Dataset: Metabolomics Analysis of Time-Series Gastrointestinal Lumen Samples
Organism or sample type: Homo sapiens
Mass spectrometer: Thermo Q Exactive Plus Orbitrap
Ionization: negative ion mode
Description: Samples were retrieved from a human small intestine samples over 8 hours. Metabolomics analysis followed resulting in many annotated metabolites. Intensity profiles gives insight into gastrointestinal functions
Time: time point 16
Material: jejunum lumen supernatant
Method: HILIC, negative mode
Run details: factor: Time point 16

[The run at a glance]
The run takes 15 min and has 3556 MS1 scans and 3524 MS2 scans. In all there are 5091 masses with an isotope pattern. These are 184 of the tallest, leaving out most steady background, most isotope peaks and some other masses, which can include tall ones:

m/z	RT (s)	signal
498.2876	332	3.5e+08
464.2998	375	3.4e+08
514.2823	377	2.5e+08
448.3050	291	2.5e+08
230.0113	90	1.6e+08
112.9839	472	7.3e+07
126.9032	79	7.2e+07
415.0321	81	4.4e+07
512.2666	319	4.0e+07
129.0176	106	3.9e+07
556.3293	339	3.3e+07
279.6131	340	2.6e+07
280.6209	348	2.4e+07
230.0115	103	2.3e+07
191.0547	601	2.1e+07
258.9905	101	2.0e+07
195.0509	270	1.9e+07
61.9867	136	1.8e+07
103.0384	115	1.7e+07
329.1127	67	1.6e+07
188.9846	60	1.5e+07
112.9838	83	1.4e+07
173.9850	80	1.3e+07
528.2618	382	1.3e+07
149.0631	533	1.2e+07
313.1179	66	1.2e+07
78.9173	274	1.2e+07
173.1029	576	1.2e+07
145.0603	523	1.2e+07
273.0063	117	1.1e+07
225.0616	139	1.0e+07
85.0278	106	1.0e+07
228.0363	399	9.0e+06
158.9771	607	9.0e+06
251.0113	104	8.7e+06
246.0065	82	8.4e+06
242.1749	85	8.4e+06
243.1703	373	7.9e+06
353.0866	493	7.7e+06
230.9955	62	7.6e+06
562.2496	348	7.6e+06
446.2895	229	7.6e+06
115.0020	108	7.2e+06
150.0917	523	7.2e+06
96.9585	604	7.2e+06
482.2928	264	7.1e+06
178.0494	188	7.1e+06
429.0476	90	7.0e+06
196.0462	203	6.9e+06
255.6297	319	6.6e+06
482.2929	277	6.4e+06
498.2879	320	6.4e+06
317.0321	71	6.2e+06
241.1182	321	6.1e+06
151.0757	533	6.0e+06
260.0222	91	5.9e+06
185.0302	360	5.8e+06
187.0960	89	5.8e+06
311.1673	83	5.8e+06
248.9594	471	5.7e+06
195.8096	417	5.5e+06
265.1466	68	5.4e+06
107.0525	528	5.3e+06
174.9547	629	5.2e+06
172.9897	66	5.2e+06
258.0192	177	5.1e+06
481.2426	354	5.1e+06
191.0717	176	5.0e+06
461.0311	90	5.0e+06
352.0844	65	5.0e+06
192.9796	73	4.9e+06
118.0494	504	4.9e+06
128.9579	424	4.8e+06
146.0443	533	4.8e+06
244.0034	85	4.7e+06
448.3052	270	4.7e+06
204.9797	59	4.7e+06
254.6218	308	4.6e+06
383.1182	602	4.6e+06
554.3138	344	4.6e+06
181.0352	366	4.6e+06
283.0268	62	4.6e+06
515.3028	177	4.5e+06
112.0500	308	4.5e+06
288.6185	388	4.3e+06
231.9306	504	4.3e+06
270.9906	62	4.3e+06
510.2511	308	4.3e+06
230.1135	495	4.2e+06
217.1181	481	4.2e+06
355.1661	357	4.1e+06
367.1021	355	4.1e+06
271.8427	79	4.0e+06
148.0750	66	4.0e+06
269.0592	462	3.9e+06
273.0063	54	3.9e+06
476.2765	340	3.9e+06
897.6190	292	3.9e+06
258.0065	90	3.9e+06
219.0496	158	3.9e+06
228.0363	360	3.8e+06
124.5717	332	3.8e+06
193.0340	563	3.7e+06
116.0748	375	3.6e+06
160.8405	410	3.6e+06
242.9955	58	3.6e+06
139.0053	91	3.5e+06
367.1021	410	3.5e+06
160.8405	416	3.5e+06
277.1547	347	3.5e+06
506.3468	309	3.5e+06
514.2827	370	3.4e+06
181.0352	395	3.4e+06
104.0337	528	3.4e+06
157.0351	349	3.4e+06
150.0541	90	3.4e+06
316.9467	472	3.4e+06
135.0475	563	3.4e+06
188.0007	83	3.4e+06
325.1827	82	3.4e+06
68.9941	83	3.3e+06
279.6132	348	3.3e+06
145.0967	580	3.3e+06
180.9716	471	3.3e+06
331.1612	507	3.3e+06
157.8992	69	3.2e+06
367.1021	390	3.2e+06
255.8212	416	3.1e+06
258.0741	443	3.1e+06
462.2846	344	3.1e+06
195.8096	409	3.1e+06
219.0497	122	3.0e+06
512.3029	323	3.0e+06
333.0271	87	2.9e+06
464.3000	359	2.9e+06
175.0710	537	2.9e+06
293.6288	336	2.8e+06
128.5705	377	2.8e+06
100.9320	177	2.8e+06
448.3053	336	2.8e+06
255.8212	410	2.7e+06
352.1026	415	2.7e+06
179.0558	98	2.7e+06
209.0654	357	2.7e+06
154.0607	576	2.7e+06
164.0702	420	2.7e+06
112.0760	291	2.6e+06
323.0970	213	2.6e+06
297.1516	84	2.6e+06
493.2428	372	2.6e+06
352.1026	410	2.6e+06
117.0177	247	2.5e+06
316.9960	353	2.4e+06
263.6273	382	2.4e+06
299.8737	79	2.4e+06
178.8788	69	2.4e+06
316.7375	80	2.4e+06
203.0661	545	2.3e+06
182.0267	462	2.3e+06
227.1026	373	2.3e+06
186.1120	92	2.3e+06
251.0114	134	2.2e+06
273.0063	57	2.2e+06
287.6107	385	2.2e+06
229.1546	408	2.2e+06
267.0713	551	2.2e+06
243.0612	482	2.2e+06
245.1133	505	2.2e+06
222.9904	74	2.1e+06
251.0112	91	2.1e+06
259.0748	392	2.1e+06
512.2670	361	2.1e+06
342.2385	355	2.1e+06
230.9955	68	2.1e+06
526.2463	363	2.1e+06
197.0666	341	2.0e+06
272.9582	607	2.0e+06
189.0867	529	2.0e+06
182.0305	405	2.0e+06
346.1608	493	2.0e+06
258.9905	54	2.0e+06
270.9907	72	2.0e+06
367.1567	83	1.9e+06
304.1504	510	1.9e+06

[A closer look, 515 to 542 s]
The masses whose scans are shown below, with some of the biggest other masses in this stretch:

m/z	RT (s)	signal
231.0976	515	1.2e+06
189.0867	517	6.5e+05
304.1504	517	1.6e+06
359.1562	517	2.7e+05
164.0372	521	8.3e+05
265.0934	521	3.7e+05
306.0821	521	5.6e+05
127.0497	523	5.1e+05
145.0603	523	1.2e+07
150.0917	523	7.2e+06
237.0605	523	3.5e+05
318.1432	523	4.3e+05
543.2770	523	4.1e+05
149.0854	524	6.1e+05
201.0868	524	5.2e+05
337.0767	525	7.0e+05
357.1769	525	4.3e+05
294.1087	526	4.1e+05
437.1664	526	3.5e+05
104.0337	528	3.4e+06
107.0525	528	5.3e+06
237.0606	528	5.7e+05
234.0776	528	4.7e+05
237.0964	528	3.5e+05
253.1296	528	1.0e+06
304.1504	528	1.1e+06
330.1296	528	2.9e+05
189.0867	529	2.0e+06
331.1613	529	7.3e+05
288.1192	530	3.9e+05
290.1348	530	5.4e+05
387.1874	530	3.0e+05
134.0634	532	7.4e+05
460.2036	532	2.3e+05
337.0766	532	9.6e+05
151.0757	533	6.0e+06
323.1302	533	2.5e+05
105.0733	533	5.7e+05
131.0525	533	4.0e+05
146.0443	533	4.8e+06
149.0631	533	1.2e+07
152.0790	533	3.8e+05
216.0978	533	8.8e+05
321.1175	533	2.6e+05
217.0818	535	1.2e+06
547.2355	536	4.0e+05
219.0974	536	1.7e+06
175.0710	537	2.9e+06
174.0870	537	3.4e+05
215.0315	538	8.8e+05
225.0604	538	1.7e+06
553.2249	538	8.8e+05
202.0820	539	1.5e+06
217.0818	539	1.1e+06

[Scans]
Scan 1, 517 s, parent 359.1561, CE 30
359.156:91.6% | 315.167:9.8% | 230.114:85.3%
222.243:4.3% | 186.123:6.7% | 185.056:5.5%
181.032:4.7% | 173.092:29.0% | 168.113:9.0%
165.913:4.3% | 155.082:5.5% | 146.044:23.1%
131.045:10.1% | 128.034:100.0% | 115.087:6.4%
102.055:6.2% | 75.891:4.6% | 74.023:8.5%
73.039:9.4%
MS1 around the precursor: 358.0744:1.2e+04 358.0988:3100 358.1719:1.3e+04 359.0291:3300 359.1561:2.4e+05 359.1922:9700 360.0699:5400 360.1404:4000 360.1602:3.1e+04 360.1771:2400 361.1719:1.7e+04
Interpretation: Mass differences fit C5H7NO3 to 230.114. Fragments with one fitting formula: 128.034 C5H6NO3-, 115.087 C5H11N2O-, 102.055 C4H8NO2-, 74.023 C2H4NO2-, 73.039 C2H5N2O-. Ranked ion formulas (unconfirmed): C12H28N2O8P-, score 0.28. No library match.

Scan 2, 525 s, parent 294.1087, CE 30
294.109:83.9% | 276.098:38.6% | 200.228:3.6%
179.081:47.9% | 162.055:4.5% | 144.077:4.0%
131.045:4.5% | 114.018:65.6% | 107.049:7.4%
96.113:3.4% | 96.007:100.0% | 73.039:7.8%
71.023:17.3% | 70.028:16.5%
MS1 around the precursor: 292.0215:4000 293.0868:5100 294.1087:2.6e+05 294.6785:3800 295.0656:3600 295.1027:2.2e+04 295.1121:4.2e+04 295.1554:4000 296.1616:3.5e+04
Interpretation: Ion formula C13H16N3O5-; adduct and structure open. Estimated probability 1.00. Class: Carboxylic acids and derivatives.

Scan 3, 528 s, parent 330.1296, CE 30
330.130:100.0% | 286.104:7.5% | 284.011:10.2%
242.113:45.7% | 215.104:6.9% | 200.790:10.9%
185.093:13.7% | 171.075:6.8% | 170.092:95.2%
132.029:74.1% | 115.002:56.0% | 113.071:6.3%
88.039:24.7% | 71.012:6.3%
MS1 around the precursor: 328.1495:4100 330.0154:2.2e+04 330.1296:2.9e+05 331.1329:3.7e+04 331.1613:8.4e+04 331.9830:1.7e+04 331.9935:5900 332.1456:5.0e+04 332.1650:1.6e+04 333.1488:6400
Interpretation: C13H20N3O7-; most likely C13H21N3O7 as [M-H]-. No structure assigned. Estimated probability 0.99.
Possible structures for C13H21N3O7 [M-H]- (probability):
  Pro-Thr-Asp, CC(O)C(NC(=O)C1CCCN1)C(=O)NC(CC(=O)O)C(=O)O (42%)
  Thr-Pro-Asp, CC(O)C(N)C(=O)N1CCCC1C(=O)NC(CC(=O)O)C(=O)O (16%)
  other (42%)

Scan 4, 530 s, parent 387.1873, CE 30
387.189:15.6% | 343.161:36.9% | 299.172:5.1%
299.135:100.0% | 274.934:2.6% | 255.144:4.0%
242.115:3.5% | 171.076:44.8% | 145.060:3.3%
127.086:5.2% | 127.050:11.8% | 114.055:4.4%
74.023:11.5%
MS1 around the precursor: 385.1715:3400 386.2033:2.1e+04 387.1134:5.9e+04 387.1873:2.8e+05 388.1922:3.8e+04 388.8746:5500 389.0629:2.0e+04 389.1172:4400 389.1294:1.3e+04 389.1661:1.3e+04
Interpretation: C16H27N4O7-; most likely C16H28N4O7 as [M-H]-. No structure assigned. Estimated probability 0.96.
Possible structures for C16H28N4O7 [M-H]- (probability):
  CC(N)C(=O)NC(C(=O)N1CCCC1C(=O)NC(C(=O)O)C(C)O)C(C)O (in silico) (14%)
  CC(NC(=O)C1CCCN1C(=O)C(NC(=O)C(N)C(C)O)C(C)O)C(=O)O (4%)
  other (82%)

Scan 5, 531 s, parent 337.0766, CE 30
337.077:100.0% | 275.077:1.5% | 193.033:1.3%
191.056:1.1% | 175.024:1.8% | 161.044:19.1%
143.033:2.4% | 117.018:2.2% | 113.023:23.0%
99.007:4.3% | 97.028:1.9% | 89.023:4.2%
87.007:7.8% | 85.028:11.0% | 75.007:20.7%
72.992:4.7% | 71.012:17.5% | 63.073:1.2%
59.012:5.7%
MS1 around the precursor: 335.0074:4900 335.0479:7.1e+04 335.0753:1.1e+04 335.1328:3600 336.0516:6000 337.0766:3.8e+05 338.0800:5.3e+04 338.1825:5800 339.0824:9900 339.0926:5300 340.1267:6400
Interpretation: C12H17O11-; most likely C12H18O11 as [M-H]-. No structure assigned. Estimated probability 0.97. Class: Organooxygen compounds.

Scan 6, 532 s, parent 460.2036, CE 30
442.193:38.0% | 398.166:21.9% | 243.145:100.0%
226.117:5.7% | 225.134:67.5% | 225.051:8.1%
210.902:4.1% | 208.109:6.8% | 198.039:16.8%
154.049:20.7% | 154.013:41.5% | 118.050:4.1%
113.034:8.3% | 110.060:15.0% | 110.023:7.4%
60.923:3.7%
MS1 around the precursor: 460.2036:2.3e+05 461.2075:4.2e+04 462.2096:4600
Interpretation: Fragments with one fitting formula: 154.013 C6H4NO4-, 113.034 C4H5N2O2-, 110.023 C5H4NO2-. Ranked ion formulas (unconfirmed): C18H30N5O9-, score 0.33. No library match.

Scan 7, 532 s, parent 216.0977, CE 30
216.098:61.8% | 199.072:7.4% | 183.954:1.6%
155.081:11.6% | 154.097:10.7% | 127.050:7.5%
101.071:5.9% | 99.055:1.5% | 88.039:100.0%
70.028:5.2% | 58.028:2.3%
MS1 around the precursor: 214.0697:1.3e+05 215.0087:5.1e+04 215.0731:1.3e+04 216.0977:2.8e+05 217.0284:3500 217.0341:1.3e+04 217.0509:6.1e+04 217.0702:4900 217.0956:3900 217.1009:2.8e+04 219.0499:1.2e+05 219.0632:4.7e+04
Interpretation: Peaks explained: 155.081 C7H11N2O2-, 88.039 C3H6NO2-. [M-H]- of C8H15N3O4; a weak lead is H-Gln-Ala-OH, CC(NC(=O)C(N)CCC(N)=O)C(=O)O or something close to it. Estimated probability 0.68.

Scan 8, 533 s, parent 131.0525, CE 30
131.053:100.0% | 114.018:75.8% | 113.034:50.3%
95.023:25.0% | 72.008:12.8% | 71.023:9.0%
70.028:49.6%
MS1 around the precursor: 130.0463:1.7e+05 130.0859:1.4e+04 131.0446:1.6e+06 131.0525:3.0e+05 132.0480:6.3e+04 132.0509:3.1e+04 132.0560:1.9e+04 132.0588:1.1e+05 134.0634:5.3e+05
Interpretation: No confident formula. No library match. The spectrum may be mixed.

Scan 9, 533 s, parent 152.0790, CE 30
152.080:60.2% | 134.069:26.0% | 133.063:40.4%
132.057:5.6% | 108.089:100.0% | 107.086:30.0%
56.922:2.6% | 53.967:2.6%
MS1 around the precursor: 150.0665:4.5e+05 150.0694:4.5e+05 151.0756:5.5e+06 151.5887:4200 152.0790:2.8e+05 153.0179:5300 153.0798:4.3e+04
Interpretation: Mass differences fit H2O to 134.069, CO2 to 108.089. No confident formula. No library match.

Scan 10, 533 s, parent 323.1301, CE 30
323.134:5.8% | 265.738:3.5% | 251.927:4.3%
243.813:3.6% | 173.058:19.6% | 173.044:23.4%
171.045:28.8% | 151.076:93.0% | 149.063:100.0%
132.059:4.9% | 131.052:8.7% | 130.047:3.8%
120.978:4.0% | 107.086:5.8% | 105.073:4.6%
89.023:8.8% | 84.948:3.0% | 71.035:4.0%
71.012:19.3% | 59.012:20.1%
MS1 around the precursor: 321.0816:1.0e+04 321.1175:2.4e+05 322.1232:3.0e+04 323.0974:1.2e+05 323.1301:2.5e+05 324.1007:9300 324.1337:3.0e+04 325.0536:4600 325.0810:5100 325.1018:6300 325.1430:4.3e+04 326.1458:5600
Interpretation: Fragments with one fitting formula: 107.086 C8H11-, 89.023 C3H5O3-, 71.012 C3H3O2-, 59.012 C2H3O2-. Ranked ion formulas (unconfirmed): C11H24N4O3PS-, score 0.09. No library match.

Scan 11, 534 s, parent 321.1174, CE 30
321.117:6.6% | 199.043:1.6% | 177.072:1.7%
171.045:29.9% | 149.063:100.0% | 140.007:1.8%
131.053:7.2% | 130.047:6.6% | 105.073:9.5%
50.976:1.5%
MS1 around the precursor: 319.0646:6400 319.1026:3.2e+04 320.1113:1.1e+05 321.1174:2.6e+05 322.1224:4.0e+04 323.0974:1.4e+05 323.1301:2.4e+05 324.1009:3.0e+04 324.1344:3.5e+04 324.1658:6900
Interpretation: Best ion formula, uncertain: C12H18N4NaO5-. Another ion of the same compound would help confirm this. Some main peaks are unassigned, so the spectrum may be mixed.

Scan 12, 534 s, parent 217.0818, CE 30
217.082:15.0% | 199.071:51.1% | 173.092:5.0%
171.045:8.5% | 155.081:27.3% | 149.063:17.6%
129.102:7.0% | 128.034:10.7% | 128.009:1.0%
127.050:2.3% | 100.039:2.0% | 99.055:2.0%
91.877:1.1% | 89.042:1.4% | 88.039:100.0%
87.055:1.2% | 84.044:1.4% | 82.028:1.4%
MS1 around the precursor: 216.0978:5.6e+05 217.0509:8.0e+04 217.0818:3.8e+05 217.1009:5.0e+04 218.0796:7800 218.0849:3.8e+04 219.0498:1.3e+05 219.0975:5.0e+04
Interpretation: Mass differences fit H2O to 199.071, C5H7NO3 to 88.039. [M-H]- of C8H14N2O5; probably Alanine glutamate, CC(N)C(=O)NC(CCC(=O)O)C(=O)O or a near isomer. Estimated probability 0.74. Class: Carboxylic acids and derivatives.

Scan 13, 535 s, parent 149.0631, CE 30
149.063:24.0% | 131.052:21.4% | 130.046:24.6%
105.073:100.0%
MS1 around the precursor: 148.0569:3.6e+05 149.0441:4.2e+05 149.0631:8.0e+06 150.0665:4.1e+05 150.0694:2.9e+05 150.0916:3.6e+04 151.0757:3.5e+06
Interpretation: Mass differences fit H2O to 131.052, CO2 to 105.073. Best ion formula, uncertain: C6H13O2S-. A better scan would help confirm this. Estimated probability 0.75.

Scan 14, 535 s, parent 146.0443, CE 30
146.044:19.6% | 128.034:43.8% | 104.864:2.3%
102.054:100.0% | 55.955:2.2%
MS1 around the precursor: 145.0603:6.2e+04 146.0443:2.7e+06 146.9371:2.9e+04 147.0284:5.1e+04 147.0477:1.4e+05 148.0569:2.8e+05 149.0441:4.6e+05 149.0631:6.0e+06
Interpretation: Mass differences fit H2O to 128.034, CO2 to 102.054. Fragments: 128.034 C5H6NO3-, 102.054 C4H8NO2-. [M-H]- of C5H9NO4; best candidate, uncertain: glutamic acid, NC(CCC(=O)O)C(=O)O. Estimated probability 0.63. Class: Carboxylic acids and derivatives.
Possible structures for C5H9NO4 [M-H]- (probability):
  glutamic acid, NC(CCC(=O)O)C(=O)O (63%)
  threo-beta-Methylaspartic acid, CC(C(=O)O)C(N)C(=O)O (5%)
  other (32%)

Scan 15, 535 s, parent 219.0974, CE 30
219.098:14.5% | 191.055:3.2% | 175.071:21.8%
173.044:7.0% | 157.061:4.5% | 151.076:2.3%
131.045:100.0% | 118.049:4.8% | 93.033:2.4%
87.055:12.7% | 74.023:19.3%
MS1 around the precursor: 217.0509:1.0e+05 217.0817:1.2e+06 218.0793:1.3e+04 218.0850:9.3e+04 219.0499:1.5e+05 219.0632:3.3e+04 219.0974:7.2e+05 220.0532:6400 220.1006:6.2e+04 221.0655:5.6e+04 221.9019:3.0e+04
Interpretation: Mass differences fit C5H8O4 to 87.055. Peaks explained: 175.071 C6H11N2O4-, 131.045 C4H7N2O3-. [M-H]- of C8H16N2O5; a weak lead is threonyl-threonine, CC(O)C(N)C(=O)NC(C(=O)O)C(C)O or something close to it. Estimated probability 0.70.

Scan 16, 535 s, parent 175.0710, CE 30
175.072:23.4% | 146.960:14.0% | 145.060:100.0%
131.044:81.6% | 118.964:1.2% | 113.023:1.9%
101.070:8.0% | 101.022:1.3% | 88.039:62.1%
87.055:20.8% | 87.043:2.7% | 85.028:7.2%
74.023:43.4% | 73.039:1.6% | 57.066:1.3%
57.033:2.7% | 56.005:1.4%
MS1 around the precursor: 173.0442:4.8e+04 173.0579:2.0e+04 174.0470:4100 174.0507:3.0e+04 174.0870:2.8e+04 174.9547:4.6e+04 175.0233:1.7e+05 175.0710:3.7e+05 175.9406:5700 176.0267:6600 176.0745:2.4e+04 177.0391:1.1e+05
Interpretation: Comes out with scan 15, which has this ion among its fragments, so it may be a piece broken off in the ion source. Without that clue: Fragments: 145.060 C5H9N2O3-, 131.044 C4H7N2O3-, 88.039 C3H6NO2-, 74.023 C2H4NO2-. C6H11N2O4-; most likely C6H12N2O4 as [M-H]-. No structure assigned. Estimated probability 0.99. Class: Carboxylic acids and derivatives.
Possible structures for C6H12N2O4 [M-H]- (probability):
  H-Thr-Gly-OH, CC(O)C(N)C(=O)NCC(=O)O (43%)
  H-ser-ala-oh, CC(NC(=O)C(N)CO)C(=O)O (7%)
  Glycyl-dl-threonine, CC(O)C(NC(=O)CN)C(=O)O (6%)
  other (44%)

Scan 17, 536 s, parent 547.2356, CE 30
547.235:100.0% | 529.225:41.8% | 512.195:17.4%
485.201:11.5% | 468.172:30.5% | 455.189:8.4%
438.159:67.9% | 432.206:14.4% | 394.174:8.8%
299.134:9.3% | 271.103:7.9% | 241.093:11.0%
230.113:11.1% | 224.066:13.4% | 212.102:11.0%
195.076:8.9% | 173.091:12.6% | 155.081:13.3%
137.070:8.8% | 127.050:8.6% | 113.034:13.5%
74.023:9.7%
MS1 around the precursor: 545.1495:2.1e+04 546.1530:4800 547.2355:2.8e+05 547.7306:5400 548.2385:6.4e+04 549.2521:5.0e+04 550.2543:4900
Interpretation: Mass differences fit H2O + NH3 to 512.195. Fragments with one fitting formula: 127.050 C5H7N2O2-, 113.034 C4H5N2O2-, 74.023 C2H4NO2-. No confident formula. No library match.

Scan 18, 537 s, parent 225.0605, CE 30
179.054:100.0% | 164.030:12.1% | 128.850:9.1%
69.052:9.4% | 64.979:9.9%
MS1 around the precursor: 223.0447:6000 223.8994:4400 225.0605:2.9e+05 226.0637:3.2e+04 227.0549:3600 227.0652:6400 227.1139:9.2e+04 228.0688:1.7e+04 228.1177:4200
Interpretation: Ion formula C7H13O8-; adduct and structure open. Estimated probability 0.92.

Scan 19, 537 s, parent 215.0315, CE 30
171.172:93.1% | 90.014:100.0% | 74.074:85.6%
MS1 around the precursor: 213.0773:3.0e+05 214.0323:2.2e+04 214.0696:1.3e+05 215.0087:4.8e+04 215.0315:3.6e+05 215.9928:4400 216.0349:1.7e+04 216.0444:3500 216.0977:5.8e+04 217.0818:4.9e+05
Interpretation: Best ion formula, uncertain: C5H12O7P-.

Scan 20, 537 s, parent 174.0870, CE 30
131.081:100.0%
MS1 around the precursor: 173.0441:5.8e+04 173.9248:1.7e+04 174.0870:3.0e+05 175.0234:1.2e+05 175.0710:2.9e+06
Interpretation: Mass differences fit HNCO to 131.081. C6H12N3O3-; most likely C6H13N3O3 as [M-H]-. No structure assigned. A better scan would help confirm this. Estimated probability 0.82.
Possible structures for C6H13N3O3 [M-H]- (probability):
  Citrulline, NC(=O)NCCCC(N)C(=O)O (28%)
  5-amino-2-(carbamoylamino)pentanoic acid, NCCCC(NC(N)=O)C(=O)O (3%)
  other (69%)

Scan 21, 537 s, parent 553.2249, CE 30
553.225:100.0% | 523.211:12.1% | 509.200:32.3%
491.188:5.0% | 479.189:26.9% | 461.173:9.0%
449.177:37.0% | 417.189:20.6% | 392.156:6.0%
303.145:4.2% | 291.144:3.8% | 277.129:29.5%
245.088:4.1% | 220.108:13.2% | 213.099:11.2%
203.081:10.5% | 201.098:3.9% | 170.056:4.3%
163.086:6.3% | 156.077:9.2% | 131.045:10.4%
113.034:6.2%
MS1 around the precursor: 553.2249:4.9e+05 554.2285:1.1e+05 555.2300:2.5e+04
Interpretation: Ion formula C23H33N6O10-; adduct and structure open. Estimated probability 0.91. Class: Polypeptides.

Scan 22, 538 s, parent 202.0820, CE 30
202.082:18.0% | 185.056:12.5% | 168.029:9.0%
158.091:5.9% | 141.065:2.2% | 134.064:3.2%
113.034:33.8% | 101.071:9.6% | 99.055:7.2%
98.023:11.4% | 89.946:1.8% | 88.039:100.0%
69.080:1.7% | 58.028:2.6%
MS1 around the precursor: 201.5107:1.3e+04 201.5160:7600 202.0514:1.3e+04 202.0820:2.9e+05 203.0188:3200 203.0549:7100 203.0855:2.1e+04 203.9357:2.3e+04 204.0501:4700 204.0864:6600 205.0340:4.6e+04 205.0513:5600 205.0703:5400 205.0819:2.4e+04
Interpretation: Best ion formula, uncertain: C7H12N3O4-. Possibly formed in the source. Estimated probability 0.82.

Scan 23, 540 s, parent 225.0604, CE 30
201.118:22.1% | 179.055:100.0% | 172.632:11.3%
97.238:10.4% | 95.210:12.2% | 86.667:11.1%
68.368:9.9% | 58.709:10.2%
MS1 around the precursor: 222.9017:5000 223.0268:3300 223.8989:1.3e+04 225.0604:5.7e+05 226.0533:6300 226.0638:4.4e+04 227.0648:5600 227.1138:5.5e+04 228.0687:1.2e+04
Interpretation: Mass differences fit CH2O2 to 179.055. Best ion formula, uncertain: C7H13O8-. A better scan would help confirm this. Estimated probability 0.90.

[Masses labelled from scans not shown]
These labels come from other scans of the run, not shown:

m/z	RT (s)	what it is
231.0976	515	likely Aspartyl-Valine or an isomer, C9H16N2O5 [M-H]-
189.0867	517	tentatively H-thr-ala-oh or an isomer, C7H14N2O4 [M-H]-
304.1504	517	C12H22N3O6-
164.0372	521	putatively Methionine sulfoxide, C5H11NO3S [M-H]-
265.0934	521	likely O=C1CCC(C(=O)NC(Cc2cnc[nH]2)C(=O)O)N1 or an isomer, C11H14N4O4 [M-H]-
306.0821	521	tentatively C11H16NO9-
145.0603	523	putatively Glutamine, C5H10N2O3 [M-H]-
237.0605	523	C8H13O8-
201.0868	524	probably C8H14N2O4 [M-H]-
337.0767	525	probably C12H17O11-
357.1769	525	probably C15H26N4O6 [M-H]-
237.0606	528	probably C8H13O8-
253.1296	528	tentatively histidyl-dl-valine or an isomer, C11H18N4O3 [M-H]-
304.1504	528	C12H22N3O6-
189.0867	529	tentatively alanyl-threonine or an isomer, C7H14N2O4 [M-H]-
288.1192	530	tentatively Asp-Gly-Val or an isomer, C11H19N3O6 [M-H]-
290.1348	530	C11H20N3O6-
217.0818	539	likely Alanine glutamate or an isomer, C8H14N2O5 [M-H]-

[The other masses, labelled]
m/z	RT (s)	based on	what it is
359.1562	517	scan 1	unknown
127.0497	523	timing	probably [M-H-H2O]- of the molecule that gives 145.0603 (putatively Glutamine)
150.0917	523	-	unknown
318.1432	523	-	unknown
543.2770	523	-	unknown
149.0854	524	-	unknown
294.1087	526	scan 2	C13H16N3O5-
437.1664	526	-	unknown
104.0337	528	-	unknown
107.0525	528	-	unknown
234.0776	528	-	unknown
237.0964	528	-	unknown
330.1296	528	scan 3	probably C13H21N3O7 [M-H]-
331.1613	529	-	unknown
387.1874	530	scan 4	probably C16H28N4O7 [M-H]-
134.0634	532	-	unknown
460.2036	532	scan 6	unknown
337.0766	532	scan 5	probably C12H18O11 [M-H]-
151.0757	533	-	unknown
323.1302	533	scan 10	unknown
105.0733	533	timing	probably an in-source fragment of the molecule that gives 149.0631 (tentatively C6H13O2S-)
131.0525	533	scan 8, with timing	probably an in-source fragment of the molecule that gives 149.0631 (tentatively C6H13O2S-)
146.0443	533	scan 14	tentatively glutamic acid, C5H9NO4 [M-H]-
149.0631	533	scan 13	tentatively C6H13O2S-
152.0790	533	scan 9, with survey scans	probably an isotope peak of 151.0757
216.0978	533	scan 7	tentatively H-Gln-Ala-OH or an isomer, C8H15N3O4 [M-H]-
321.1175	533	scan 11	tentatively C12H18N4NaO5- (the spectrum may be mixed)
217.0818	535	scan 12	likely Alanine glutamate or an isomer, C8H14N2O5 [M-H]-
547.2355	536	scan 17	unknown
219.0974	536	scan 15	tentatively threonyl-threonine or an isomer, C8H16N2O5 [M-H]-
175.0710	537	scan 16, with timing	C6H11N2O4-, probably an in-source fragment of the molecule that gives 219.0974 (tentatively threonyl-threonine or an isomer)
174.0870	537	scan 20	probably C6H13N3O3 [M-H]-
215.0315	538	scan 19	tentatively C5H12O7P-
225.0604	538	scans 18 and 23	C7H13O8-
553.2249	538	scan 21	C23H33N6O10-
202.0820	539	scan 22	tentatively C7H12N3O4-

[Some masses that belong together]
- At 523 s, 2 masses probably come from one molecule, putatively Glutamine (C5H10N2O3): 145.0603 [M-H]- and 127.0497 [M-H-H2O]-.
- At 536 s, 2 masses probably come from one molecule, tentatively threonyl-threonine or an isomer (C8H16N2O5): 219.0974 [M-H]- and 175.0710 fragment.